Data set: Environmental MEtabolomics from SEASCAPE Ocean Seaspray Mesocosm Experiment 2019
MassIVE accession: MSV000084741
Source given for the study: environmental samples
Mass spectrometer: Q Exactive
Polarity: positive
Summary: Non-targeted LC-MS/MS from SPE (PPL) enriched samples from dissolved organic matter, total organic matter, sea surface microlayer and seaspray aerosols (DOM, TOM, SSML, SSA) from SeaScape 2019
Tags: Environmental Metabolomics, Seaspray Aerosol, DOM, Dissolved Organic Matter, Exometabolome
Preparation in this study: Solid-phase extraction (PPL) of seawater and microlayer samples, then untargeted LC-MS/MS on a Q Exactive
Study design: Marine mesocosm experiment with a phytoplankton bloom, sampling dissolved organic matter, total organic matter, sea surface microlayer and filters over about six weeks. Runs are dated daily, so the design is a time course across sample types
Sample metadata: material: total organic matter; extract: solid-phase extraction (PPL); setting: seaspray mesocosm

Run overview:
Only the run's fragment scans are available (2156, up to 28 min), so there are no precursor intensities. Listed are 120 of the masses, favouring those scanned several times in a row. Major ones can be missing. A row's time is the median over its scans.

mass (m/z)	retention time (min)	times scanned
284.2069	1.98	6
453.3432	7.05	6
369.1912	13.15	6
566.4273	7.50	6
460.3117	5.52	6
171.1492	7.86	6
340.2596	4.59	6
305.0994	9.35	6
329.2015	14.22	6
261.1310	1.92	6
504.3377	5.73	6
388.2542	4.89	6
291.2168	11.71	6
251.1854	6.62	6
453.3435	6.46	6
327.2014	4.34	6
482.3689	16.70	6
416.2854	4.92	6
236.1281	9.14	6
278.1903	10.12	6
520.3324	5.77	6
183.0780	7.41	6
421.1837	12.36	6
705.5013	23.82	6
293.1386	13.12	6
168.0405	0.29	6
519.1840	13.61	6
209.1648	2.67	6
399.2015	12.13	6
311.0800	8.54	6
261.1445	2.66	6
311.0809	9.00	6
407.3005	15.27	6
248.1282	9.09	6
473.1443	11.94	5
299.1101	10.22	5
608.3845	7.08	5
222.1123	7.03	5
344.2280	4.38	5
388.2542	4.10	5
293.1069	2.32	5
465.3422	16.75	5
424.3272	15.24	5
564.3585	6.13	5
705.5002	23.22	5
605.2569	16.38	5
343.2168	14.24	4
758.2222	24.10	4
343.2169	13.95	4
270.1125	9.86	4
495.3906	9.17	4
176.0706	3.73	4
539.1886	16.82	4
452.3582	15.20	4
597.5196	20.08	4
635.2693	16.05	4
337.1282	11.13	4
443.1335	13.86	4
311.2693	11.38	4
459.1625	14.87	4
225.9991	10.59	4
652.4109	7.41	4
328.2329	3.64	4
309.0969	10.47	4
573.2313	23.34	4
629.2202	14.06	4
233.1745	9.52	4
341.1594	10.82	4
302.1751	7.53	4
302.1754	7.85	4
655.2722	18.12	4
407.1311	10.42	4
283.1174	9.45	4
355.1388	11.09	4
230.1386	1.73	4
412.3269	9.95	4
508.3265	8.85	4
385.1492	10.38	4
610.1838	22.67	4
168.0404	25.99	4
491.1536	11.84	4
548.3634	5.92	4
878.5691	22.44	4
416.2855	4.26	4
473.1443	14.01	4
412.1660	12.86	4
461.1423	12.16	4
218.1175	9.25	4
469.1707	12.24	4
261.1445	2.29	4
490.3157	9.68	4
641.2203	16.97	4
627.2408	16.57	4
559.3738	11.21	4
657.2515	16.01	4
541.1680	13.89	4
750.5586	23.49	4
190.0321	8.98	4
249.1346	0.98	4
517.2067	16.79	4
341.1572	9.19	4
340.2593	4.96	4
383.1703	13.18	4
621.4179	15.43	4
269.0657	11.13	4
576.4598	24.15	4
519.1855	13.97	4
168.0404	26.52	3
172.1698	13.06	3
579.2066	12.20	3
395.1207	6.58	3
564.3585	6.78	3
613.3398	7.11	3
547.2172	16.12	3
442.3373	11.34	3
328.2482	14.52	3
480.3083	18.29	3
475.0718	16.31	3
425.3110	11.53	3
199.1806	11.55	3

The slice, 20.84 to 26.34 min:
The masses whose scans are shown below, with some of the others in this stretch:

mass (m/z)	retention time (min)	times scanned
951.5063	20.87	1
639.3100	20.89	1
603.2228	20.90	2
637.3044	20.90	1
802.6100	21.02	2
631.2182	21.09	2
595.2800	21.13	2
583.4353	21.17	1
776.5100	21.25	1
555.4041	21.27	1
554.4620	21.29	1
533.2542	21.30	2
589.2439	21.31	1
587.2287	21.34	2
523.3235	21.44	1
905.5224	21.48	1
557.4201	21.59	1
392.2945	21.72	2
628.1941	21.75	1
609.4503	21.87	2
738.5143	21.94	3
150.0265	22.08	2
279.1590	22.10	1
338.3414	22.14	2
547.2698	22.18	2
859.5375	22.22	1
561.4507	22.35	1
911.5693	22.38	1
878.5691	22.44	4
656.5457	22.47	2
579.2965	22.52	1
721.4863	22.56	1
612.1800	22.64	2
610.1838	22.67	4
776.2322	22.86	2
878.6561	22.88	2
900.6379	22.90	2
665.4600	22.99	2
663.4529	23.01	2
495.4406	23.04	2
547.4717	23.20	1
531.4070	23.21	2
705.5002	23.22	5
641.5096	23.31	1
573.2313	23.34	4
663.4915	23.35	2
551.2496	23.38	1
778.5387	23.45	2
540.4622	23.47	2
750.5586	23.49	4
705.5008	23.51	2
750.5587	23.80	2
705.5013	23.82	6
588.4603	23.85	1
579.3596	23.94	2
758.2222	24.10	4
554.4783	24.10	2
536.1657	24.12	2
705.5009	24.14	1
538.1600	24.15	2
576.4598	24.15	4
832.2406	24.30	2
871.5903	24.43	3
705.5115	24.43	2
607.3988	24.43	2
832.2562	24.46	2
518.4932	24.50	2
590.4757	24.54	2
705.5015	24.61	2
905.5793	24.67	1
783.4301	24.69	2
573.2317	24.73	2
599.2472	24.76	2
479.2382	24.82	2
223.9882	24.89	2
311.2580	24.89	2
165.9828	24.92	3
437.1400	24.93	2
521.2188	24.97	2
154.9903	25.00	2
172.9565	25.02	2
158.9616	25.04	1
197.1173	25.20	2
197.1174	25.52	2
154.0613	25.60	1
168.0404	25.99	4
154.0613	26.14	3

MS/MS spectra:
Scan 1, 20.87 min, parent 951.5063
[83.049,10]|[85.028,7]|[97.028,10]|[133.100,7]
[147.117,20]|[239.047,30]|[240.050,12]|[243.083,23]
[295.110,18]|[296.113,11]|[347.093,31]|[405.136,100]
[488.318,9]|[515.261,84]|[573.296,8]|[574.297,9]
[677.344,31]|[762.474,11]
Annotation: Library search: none. No formula scored well. Small ions: 147.117 C11H15+, 97.028 C5H5O2+, 85.028 C4H5O2+, 83.049 C5H7O+.

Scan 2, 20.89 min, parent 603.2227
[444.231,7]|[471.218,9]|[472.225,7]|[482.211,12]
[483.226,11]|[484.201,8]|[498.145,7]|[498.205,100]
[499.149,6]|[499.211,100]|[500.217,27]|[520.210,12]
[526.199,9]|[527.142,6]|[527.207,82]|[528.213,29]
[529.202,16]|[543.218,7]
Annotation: Ion formula probably C35H31N4O6+. Confidence 0.57.
Fragment ions: 527.207 C33H27N4O3+ (C2H4O3 lost); 520.210 C31H28N4O4+•; 498.145 C31H20N3O4+; 484.201 C32H26N3O2+; 482.211 C34H28NO2+; 471.218 C31H27N4O+
Chance of each structure for C35H30N4O6 [M+H]+: C=CC1=C(C)C2=NC1=CC1=C(C)C3=C(O)C(O)(C(=O)OC)C(=C4N=C(C=c5[nH]c(c(C=C)c5C)=C2)C(C)=C4C=CC(=O)O)C3=N1: 0.46; something else: 0.54

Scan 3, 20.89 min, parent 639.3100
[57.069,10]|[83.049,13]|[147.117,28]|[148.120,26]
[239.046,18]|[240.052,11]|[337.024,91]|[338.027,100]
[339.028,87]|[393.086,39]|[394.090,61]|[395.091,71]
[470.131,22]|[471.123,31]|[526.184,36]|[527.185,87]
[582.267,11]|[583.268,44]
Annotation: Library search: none. No formula scored well. Small ions: 147.117 C11H15+, 83.049 C5H7O+, 57.069 C4H9+.

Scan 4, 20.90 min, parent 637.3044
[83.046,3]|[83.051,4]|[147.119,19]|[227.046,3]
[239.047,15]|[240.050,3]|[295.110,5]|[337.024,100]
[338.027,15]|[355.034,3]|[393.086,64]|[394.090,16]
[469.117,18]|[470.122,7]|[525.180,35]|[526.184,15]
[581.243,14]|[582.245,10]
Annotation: C33H51O8P2+; most likely C33H50O8P2 as [M+H]+. No structure assigned. Confidence 0.79. Class: Organic phosphoric acids and derivatives.
Fragment ions: 581.243 C29H43O8P2+ (C4H8 lost); 525.180 C25H35O8P2+; 469.117 C21H27O8P2+; 393.086 C15H23O8P2+; 337.024 C11H15O8P2+; 295.110 C15H20O4P+; 239.047 C11H12O4P+
Chance of each structure for C33H50O8P2 [M+H]+: CC(C)(C)c1ccc(OP2(=O)OCC3(CO2)COP(=O)(Oc2ccc(C(C)(C)C)cc2C(C)(C)C)OC3)c(C(C)(C)C)c1: 0.48; something else: 0.52

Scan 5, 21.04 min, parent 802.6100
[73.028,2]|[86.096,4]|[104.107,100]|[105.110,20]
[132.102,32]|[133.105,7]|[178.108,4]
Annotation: Ion formula probably C48H82NO8+.

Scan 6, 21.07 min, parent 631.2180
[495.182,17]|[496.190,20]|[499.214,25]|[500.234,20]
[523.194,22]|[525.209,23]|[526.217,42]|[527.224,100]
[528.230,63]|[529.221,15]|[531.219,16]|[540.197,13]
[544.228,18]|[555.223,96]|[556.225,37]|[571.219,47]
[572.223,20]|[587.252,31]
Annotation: Ion formula probably C36H31N4O7+. A better scan would help confirm this.

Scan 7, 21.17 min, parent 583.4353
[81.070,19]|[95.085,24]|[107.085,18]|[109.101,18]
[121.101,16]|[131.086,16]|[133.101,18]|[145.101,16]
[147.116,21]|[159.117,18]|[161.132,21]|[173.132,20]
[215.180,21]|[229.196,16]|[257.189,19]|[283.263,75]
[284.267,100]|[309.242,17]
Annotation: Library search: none. No formula scored well. Small ions: 173.132 C13H17+, 161.132 C12H17+, 159.117 C12H15+, 147.116 C11H15+, 145.101 C11H13+, 133.101 C10H13+, 131.086 C10H11+, 121.101 C9H13+, 109.101 C8H13+, 107.085 C8H11+, 95.085 C7H11+, 81.070 C6H9+.

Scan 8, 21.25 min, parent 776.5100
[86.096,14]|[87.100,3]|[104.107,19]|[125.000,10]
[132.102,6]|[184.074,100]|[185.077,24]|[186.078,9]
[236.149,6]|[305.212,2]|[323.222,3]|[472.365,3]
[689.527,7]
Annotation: Ion formula probably C40H75NO11P+. Confidence 0.64.
Fragment ions: 236.149 C10H22NO5+; 184.074 C5H15NO4P+; 132.102 C6H14NO2+; 125.000 C2H6O4P+; 104.107 C5H14NO+; 86.096 C5H12N+
Chance of each structure for C40H74NO11P [M+H]+: CCCCCCCCCCCCCC(=O)OCC(COP(=O)([O-])OCC[N+](C)(C)C)OC(=O)CC=CCC1C(O)CC(O)C1C=CC(O)CCCCC: 0.06; CCCCCCCCCCCCCC(=O)OC(COC(=O)CC=CCC1C(O)CC(O)C1C=CC(O)CCCCC)COP(=O)([O-])OCC[N+](C)(C)C: 0.05; something else: 0.89

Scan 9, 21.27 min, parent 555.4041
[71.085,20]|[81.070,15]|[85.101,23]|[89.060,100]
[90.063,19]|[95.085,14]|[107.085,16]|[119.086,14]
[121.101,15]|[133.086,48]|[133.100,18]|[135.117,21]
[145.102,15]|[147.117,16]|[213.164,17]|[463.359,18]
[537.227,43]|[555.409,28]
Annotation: Ion formula probably C35H55O5+. Confidence 0.83.
Fragment ions: 555.409 C35H55O5+ (precursor); 213.164 C16H21+; 147.117 C11H15+; 145.102 C11H13+; 135.117 C10H15+; 133.100 C10H13+; 121.101 C9H13+; 119.086 C9H11+; 107.085 C8H11+; 95.085 C7H11+; 85.101 C6H13+; 81.070 C6H9+; 71.085 C5H11+

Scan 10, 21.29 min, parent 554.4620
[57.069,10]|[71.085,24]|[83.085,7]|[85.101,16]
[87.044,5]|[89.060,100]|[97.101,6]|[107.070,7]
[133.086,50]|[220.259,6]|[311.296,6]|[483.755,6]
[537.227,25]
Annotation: [M+NH4]+ of C29H60O8; a weak lead is CCCCCCCCCCCCCCCOCCOCCOCCOCCOCCOCCOCCO or something close to it. Confidence 0.61. Class: Organooxygen compounds.
Fragment ions: 107.070 C4H11O3+; 97.101 C7H13+; 87.044 C4H7O2+; 85.101 C6H13+; 83.085 C6H11+; 71.085 C5H11+; 57.069 C4H9+

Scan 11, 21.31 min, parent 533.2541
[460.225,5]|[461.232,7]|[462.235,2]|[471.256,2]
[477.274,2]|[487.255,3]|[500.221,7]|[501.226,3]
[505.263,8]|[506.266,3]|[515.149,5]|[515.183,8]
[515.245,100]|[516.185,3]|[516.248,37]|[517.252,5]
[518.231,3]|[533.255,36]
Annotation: Ion formula probably C33H33N4O3+. Confidence 0.60.
Fragment ions: 533.255 C33H33N4O3+ (precursor); 515.245 C33H31N4O2+ (H2O lost); 461.232 C30H29N4O+ (C3H4O2 lost)

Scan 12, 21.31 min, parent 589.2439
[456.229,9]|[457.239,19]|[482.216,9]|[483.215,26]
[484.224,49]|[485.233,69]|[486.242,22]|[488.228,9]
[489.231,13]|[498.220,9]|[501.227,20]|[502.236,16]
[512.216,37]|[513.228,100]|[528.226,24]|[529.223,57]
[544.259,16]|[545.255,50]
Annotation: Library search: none. No formula scored well. Mass differences fit CO2 to 545.255, C2H4O2 to 529.223.

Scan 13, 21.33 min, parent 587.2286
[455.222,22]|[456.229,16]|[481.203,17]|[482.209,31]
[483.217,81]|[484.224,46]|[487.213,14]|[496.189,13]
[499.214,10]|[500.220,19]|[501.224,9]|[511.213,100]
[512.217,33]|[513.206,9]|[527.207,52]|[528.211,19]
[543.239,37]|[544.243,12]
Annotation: Ion formula probably C35H31N4O5+. A better scan would help confirm this. Confidence 0.73.
Fragment ions: 543.239 C34H31N4O3+ (CO2 lost); 527.207 C33H27N4O3+ (C2H4O2 lost); 511.213 C33H27N4O2+ (C2H4O3 lost); 500.220 C32H28N4O2+•; 496.189 C32H24N4O2+•; 487.213 C31H27N4O2+; 481.203 C32H25N4O+
Chance of each structure for C35H30N4O5 [M+H]+: C=CC1=C(C)c2cc3[nH]c(c(C=CC(=O)O)c3C)c3c4nc(cc5[nH]c(cc1n2)c(C)c5C=C)C(C)=C4C(=O)C3C(=O)OC: 0.27; something else: 0.73

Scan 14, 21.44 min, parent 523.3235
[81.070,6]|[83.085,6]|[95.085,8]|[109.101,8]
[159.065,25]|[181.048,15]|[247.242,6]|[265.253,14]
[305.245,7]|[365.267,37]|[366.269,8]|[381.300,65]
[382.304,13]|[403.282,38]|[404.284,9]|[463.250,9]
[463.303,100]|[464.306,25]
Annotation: [M+Na]+ of C27H48O8; a weak lead is 2,3-diacetyloxypropyl 12-acetyloxyoctadecanoate, CCCCCCC(CCCCCCCCCCC(=O)OCC(COC(C)=O)OC(C)=O)OC(C)=O or something close to it. Confidence 0.51.
Fragment ions: 463.303 C25H44NaO6+ (C2H4O2 lost); 403.282 C23H40NaO4+; 381.300 C23H41O4+; 365.267 C20H38NaO4+; 305.245 C18H34NaO2+; 265.253 C18H33O+; 247.242 C18H31+; 181.048 C7H10NaO4+; 159.065 C7H11O4+; 109.101 C8H13+; 95.085 C7H11+; 83.085 C6H11+; 81.070 C6H9+
Chance of each structure for C27H48O8 [M+Na]+: 2,3-diacetyloxypropyl 12-acetyloxyoctadecanoate, CCCCCCC(CCCCCCCCCCC(=O)OCC(COC(C)=O)OC(C)=O)OC(C)=O: 0.37; 1,3-diacetyloxypropan-2-yl 12-acetyloxyoctadecanoate, CCCCCCC(CCCCCCCCCCC(=O)OC(COC(C)=O)COC(C)=O)OC(C)=O: 0.07; CCCCCCCC(CCCCCCCCCC(=O)OCC(COC(C)=O)OC(C)=O)OC(C)=O: 0.06; 2,3-diacetyloxypropyl 3-acetyloxyoctadecanoate, CCCCCCCCCCCCCCCC(CC(=O)OCC(COC(C)=O)OC(C)=O)OC(C)=O: 0.03; something else: 0.47

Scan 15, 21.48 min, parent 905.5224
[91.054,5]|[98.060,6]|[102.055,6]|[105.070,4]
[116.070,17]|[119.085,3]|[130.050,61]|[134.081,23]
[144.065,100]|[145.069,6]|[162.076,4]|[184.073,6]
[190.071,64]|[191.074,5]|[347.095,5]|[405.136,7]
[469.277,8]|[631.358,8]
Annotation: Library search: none. No formula scored well. Small ions: 144.065 C6H10NO3+, 134.081 C5H12NO3+, 130.050 C5H8NO3+, 116.070 C5H10NO2+, 102.055 C4H8NO2+, 98.060 C5H8NO+.

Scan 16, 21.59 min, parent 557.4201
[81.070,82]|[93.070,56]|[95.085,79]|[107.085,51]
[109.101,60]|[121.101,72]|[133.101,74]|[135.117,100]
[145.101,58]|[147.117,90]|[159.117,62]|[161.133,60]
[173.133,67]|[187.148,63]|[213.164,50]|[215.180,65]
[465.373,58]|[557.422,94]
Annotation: Ion formula probably C35H57O5+.
Fragment ions: 557.422 C35H57O5+ (precursor); 465.373 C32H49O2+ (C3H8O3 lost); 215.180 C16H23+; 213.164 C16H21+; 187.148 C14H19+; 173.133 C13H17+; 161.133 C12H17+; 159.117 C12H15+; 147.117 C11H15+; 145.101 C11H13+; 135.117 C10H15+; 133.101 C10H13+; 121.101 C9H13+; 109.101 C8H13+; 107.085 C8H11+; 95.085 C7H11+; 93.070 C7H9+; 81.070 C6H9+

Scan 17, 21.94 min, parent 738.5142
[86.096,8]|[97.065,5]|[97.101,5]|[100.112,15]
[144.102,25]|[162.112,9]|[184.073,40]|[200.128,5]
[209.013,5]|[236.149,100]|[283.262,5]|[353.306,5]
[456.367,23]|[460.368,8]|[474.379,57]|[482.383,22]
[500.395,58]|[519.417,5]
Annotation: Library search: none. No formula scored well. Small ions: 162.112 C7H16NO3+, 144.102 C7H14NO2+, 100.112 C6H14N+, 97.065 C6H9O+, 86.096 C5H12N+.

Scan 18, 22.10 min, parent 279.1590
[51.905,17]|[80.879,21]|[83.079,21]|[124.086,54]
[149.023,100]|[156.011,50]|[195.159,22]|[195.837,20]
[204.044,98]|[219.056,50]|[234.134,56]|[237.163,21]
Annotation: Likely Dibutyl phthalate, CCCCOC(=O)c1ccccc1C(=O)OCCCC or a close isomer (C16H22O4, [M+H]+).

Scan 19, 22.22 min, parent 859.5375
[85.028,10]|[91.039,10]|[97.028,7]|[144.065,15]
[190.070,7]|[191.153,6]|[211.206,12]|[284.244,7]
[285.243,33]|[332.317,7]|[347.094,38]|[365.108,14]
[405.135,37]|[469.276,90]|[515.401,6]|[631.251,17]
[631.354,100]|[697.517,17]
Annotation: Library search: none. No formula scored well. Small ions: 97.028 C5H5O2+, 91.039 C3H7O3+, 85.028 C4H5O2+.

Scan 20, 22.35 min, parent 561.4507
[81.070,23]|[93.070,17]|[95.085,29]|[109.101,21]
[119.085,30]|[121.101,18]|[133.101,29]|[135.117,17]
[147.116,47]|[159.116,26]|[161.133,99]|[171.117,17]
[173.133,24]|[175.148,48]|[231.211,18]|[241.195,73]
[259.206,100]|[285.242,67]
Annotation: Ion formula probably C35H61O5+.
Fragment ions: 285.242 C17H33O3+; 259.206 C18H27O+; 241.195 C18H25+; 231.211 C17H27+; 175.148 C13H19+; 173.133 C13H17+; 171.117 C13H15+; 161.133 C12H17+; 159.116 C12H15+; 147.116 C11H15+; 135.117 C10H15+; 133.101 C10H13+; 121.101 C9H13+; 119.085 C9H11+; 109.101 C8H13+; 95.085 C7H11+; 93.070 C7H9+; 81.070 C6H9+

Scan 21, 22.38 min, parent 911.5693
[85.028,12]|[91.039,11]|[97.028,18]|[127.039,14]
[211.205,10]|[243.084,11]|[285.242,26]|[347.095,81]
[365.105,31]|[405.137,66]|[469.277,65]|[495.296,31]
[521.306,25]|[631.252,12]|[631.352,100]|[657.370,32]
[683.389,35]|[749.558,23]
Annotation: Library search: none. No formula scored well. Small ions: 127.039 C6H7O3+, 97.028 C5H5O2+, 91.039 C3H7O3+, 85.028 C4H5O2+.

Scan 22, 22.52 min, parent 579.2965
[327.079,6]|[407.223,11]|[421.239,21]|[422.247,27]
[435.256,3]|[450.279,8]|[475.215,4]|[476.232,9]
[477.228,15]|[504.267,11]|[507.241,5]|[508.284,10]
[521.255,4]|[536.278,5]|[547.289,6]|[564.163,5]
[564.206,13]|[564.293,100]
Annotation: The ion is C35H39N4O4+. A better scan would help confirm this. Some main peaks are unassigned, so the spectrum may be mixed.

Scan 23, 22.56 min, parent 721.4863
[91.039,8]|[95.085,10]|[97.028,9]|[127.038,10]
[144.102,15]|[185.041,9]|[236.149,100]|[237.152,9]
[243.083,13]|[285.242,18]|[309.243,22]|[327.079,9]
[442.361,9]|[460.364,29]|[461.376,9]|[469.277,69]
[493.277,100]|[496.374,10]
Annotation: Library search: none. No formula scored well. Small ions: 144.102 C7H14NO2+, 97.028 C5H5O2+, 95.085 C7H11+, 91.039 C3H7O3+.

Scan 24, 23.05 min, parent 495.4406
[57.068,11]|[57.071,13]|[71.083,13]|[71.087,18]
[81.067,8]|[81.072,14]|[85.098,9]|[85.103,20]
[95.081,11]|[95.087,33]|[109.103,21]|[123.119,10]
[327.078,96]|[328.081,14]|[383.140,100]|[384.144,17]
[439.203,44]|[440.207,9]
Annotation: The ion is C31H59O4+. A better scan would help confirm this. Some main peaks are unassigned, so the spectrum may be mixed.

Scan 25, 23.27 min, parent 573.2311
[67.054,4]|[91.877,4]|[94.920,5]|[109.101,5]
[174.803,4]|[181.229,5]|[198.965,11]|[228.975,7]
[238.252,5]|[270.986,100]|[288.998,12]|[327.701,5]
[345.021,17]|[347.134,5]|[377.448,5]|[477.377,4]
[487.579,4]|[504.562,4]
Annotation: Ion formula probably C28H38NaO11+. A better scan would help confirm this. Confidence 0.70.
Fragment ions: 347.134 C15H23O9+; 345.021 C14H10NaO9+; 109.101 C8H13+; 67.054 C5H7+

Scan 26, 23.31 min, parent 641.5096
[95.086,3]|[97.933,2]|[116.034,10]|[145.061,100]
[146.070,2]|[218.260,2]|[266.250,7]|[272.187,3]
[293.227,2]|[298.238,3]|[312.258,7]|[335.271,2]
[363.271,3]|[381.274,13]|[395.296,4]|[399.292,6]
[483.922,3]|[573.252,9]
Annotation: C36H69N2O7+; most likely C36H68N2O7 as [M+H]+. No structure assigned. Confidence 0.96. Class: Carboxylic acids and derivatives.
Fragment ions: 381.274 C21H37N2O4+; 145.061 C5H9N2O3+; 116.034 C4H6NO3+
Chance of each structure for C36H68N2O7 [M+H]+: NAGlySer 15:0/16:0, CCCCCCCCCCCCCCC(=O)OC(CCCCCCCC)CCCCCCC(=O)NCC(=O)NC(CO)C(=O)O: 0.16; CC(C)CCCCCCCCCCCC(=O)OC(CCCCCCCCCCC(C)C)CC(=O)NCC(=O)NC(CO)C(=O)O: 0.15; Topostin D (D640), CCCCCCCCCCCCCC(CC(=O)NCC(=O)NC(CO)C(=O)O)OC(=O)CCCCCCCCCCCC(C)C: 0.09; something else: 0.60

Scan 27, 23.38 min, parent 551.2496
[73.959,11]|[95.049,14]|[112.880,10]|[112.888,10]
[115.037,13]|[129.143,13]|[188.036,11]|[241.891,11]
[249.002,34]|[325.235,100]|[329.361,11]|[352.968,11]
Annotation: Probably SQMG 14:0, C23H44O11S, as [M+Na]+. A better scan would help confirm this. Confidence 0.72.
Fragment ions: 325.235 C17H34NaO4+; 115.037 C3H8NaO3+; 95.049 C6H7O+

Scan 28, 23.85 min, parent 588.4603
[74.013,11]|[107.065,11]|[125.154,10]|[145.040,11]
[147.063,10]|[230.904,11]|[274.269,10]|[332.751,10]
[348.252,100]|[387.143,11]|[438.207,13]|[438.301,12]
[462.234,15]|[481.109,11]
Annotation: The ion is C34H63NNaO5+. A better scan would help confirm this.

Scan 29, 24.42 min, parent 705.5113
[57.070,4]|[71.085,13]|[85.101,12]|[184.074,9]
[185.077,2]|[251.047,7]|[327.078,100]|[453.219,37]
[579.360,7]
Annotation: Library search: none. No formula scored well. Small ions: 85.101 C6H13+, 71.085 C5H11+.

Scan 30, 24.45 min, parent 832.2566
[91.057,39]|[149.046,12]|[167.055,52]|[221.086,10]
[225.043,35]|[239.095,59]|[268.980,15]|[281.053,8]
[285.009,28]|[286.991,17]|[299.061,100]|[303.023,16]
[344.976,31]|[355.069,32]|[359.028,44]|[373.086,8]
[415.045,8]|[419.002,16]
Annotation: Reads as siloxane background ion. Confidence 0.95.

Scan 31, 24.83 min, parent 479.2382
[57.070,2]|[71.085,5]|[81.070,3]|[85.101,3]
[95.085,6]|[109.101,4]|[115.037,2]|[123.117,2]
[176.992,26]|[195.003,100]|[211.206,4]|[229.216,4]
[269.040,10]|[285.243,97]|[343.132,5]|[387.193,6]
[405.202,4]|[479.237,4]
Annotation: A weak lead: LPG 14:0, C20H41O9P, [M+Na]+. Confidence 0.58.
Fragment ions: 479.237 C20H41NaO9P+ (precursor); 405.202 C17H35NaO7P+ (C3H6O2 lost); 387.193 C19H32O6P+; 285.243 C17H33O3+; 269.040 C6H15NaO8P+; 211.206 C14H27O+; 195.003 C3H9NaO6P+; 176.992 C3H7NaO5P+; 109.101 C8H13+; 95.085 C7H11+; 71.085 C5H11+

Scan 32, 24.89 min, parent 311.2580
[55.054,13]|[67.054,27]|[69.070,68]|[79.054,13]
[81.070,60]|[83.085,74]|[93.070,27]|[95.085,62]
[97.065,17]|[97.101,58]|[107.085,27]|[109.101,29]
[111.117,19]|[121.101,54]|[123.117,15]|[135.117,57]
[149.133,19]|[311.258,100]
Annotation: C19H35O3+; most likely C19H36O4 as [M+H-H2O]+. No structure assigned. Confidence 0.89.
Fragment ions: 311.258 C19H35O3+ (precursor); 149.133 C11H17+; 135.117 C10H15+; 123.117 C9H15+; 121.101 C9H13+; 111.117 C8H15+; 109.101 C8H13+; 107.085 C8H11+; 97.101 C7H13+; 97.065 C6H9O+; 95.085 C7H11+; 93.070 C7H9+; 83.085 C6H11+; 81.070 C6H9+; 79.054 C6H7+; 69.070 C5H9+; 67.054 C5H7+; 55.054 C4H7+

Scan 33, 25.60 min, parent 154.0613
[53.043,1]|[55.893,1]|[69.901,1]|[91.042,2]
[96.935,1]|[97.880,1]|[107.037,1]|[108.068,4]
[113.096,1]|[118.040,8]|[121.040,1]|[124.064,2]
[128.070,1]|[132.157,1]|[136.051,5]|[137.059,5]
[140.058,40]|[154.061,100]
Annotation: C6H8N3O2+; most likely C6H7N3O2 as [M+H]+. No structure assigned.

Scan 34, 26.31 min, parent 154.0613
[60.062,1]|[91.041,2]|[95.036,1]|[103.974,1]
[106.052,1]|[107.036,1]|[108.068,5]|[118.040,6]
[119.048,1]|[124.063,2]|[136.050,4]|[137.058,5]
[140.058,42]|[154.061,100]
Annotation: C6H8N3O2+; most likely C6H7N3O2 as [M+H]+. No structure assigned.

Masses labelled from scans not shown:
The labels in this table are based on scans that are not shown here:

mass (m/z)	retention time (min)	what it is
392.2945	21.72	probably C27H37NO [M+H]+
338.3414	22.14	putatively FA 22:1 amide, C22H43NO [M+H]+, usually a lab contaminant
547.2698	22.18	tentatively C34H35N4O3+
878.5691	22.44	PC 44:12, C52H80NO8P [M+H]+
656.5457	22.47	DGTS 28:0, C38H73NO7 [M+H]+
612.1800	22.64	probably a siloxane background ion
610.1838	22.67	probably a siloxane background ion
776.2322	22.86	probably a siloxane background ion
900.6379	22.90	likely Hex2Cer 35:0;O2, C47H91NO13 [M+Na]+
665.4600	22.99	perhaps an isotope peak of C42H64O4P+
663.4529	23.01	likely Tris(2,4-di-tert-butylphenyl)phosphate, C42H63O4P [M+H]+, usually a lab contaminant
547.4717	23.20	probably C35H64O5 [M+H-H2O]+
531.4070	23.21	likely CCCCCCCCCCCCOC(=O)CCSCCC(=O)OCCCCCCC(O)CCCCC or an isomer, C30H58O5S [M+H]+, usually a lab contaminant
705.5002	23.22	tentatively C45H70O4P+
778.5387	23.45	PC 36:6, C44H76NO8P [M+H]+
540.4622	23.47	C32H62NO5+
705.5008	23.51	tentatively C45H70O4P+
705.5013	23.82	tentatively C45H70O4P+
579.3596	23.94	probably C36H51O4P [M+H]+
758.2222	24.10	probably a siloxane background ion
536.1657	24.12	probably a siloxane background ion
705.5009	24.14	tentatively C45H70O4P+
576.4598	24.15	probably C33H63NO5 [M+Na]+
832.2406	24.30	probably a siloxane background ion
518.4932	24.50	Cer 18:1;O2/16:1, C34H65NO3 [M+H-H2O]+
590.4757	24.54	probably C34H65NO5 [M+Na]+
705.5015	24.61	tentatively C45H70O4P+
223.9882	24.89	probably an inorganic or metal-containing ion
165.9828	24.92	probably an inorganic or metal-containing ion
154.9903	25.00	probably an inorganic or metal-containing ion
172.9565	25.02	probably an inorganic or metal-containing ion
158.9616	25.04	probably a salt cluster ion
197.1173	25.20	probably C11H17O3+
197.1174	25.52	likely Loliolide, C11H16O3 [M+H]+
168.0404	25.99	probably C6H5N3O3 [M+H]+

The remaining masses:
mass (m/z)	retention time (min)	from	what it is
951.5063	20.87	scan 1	not assigned
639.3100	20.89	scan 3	not assigned
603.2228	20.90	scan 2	tentatively C35H31N4O6+
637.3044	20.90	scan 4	probably C33H50O8P2 [M+H]+
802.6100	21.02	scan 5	perhaps an isotope peak of C48H82NO8+
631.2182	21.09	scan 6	tentatively C36H31N4O7+
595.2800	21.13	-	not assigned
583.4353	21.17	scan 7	not assigned
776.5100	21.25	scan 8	tentatively C40H75NO11P+
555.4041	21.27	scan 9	tentatively C35H55O5+
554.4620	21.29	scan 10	tentatively CCCCCCCCCCCCCCCOCCOCCOCCOCCOCCOCCOCCO or an isomer, C29H60O8 [M+NH4]+, usually a lab contaminant
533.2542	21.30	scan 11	tentatively C33H33N4O3+
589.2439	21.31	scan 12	not assigned
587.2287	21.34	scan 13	tentatively C35H31N4O5+
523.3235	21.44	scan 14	tentatively 2,3-diacetyloxypropyl 12-acetyloxyoctadecanoate or an isomer, C27H48O8 [M+Na]+
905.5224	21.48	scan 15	not assigned
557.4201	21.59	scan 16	tentatively C35H57O5+
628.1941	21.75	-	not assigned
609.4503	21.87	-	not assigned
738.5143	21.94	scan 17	not assigned
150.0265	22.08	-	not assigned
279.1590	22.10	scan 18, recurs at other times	likely Dibutyl phthalate or an isomer, C16H22O4 [M+H]+, usually a lab contaminant (perhaps background, or a peak's tail)
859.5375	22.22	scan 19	not assigned
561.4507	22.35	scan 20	tentatively C35H61O5+
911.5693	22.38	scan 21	not assigned
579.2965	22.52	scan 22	probably C35H39N4O4+ (the spectrum may be mixed)
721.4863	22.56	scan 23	not assigned
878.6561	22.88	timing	probably [M+H]+ of the molecule that gives 900.6379 (likely Hex2Cer 35:0;O2)
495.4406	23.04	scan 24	probably C31H59O4+ (the spectrum may be mixed)
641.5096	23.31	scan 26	probably C36H68N2O7 [M+H]+
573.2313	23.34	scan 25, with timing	tentatively C28H38NaO11+, though it may just be [M+2Na-H]+ of the molecule that gives 551.2496 (likely SQMG 14:0)
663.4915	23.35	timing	probably [M+Na]+ of the molecule that gives 641.5096 (C36H68N2O7)
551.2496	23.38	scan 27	likely SQMG 14:0, C23H44O11S [M+Na]+
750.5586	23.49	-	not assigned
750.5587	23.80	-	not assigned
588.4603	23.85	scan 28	probably C34H63NNaO5+
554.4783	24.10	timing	probably [M+H]+ of the molecule that gives 576.4598 (C33H63NO5)
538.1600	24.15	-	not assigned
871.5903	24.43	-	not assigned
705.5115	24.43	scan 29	not assigned
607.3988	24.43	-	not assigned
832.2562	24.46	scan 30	probably a siloxane background ion
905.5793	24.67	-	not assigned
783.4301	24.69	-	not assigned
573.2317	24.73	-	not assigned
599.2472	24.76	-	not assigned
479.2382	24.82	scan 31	tentatively LPG 14:0, C20H41O9P [M+Na]+
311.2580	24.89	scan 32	probably C19H36O4 [M+H-H2O]+
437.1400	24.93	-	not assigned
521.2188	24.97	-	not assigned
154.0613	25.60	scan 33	probably C6H7N3O2 [M+H]+
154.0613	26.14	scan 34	probably C6H7N3O2 [M+H]+

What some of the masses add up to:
- At 22.90 min, 2 masses probably come from one molecule, likely Hex2Cer 35:0;O2 (C47H91NO13): 900.6379 [M+Na]+ and 878.6561 [M+H]+.
- At 23.31 min, 2 masses probably come from one molecule, C36H68N2O7: 641.5096 [M+H]+ and 663.4915 [M+Na]+.
- At 24.15 min, 2 masses probably come from one molecule, C33H63NO5: 576.4598 [M+Na]+ and 554.4783 [M+H]+.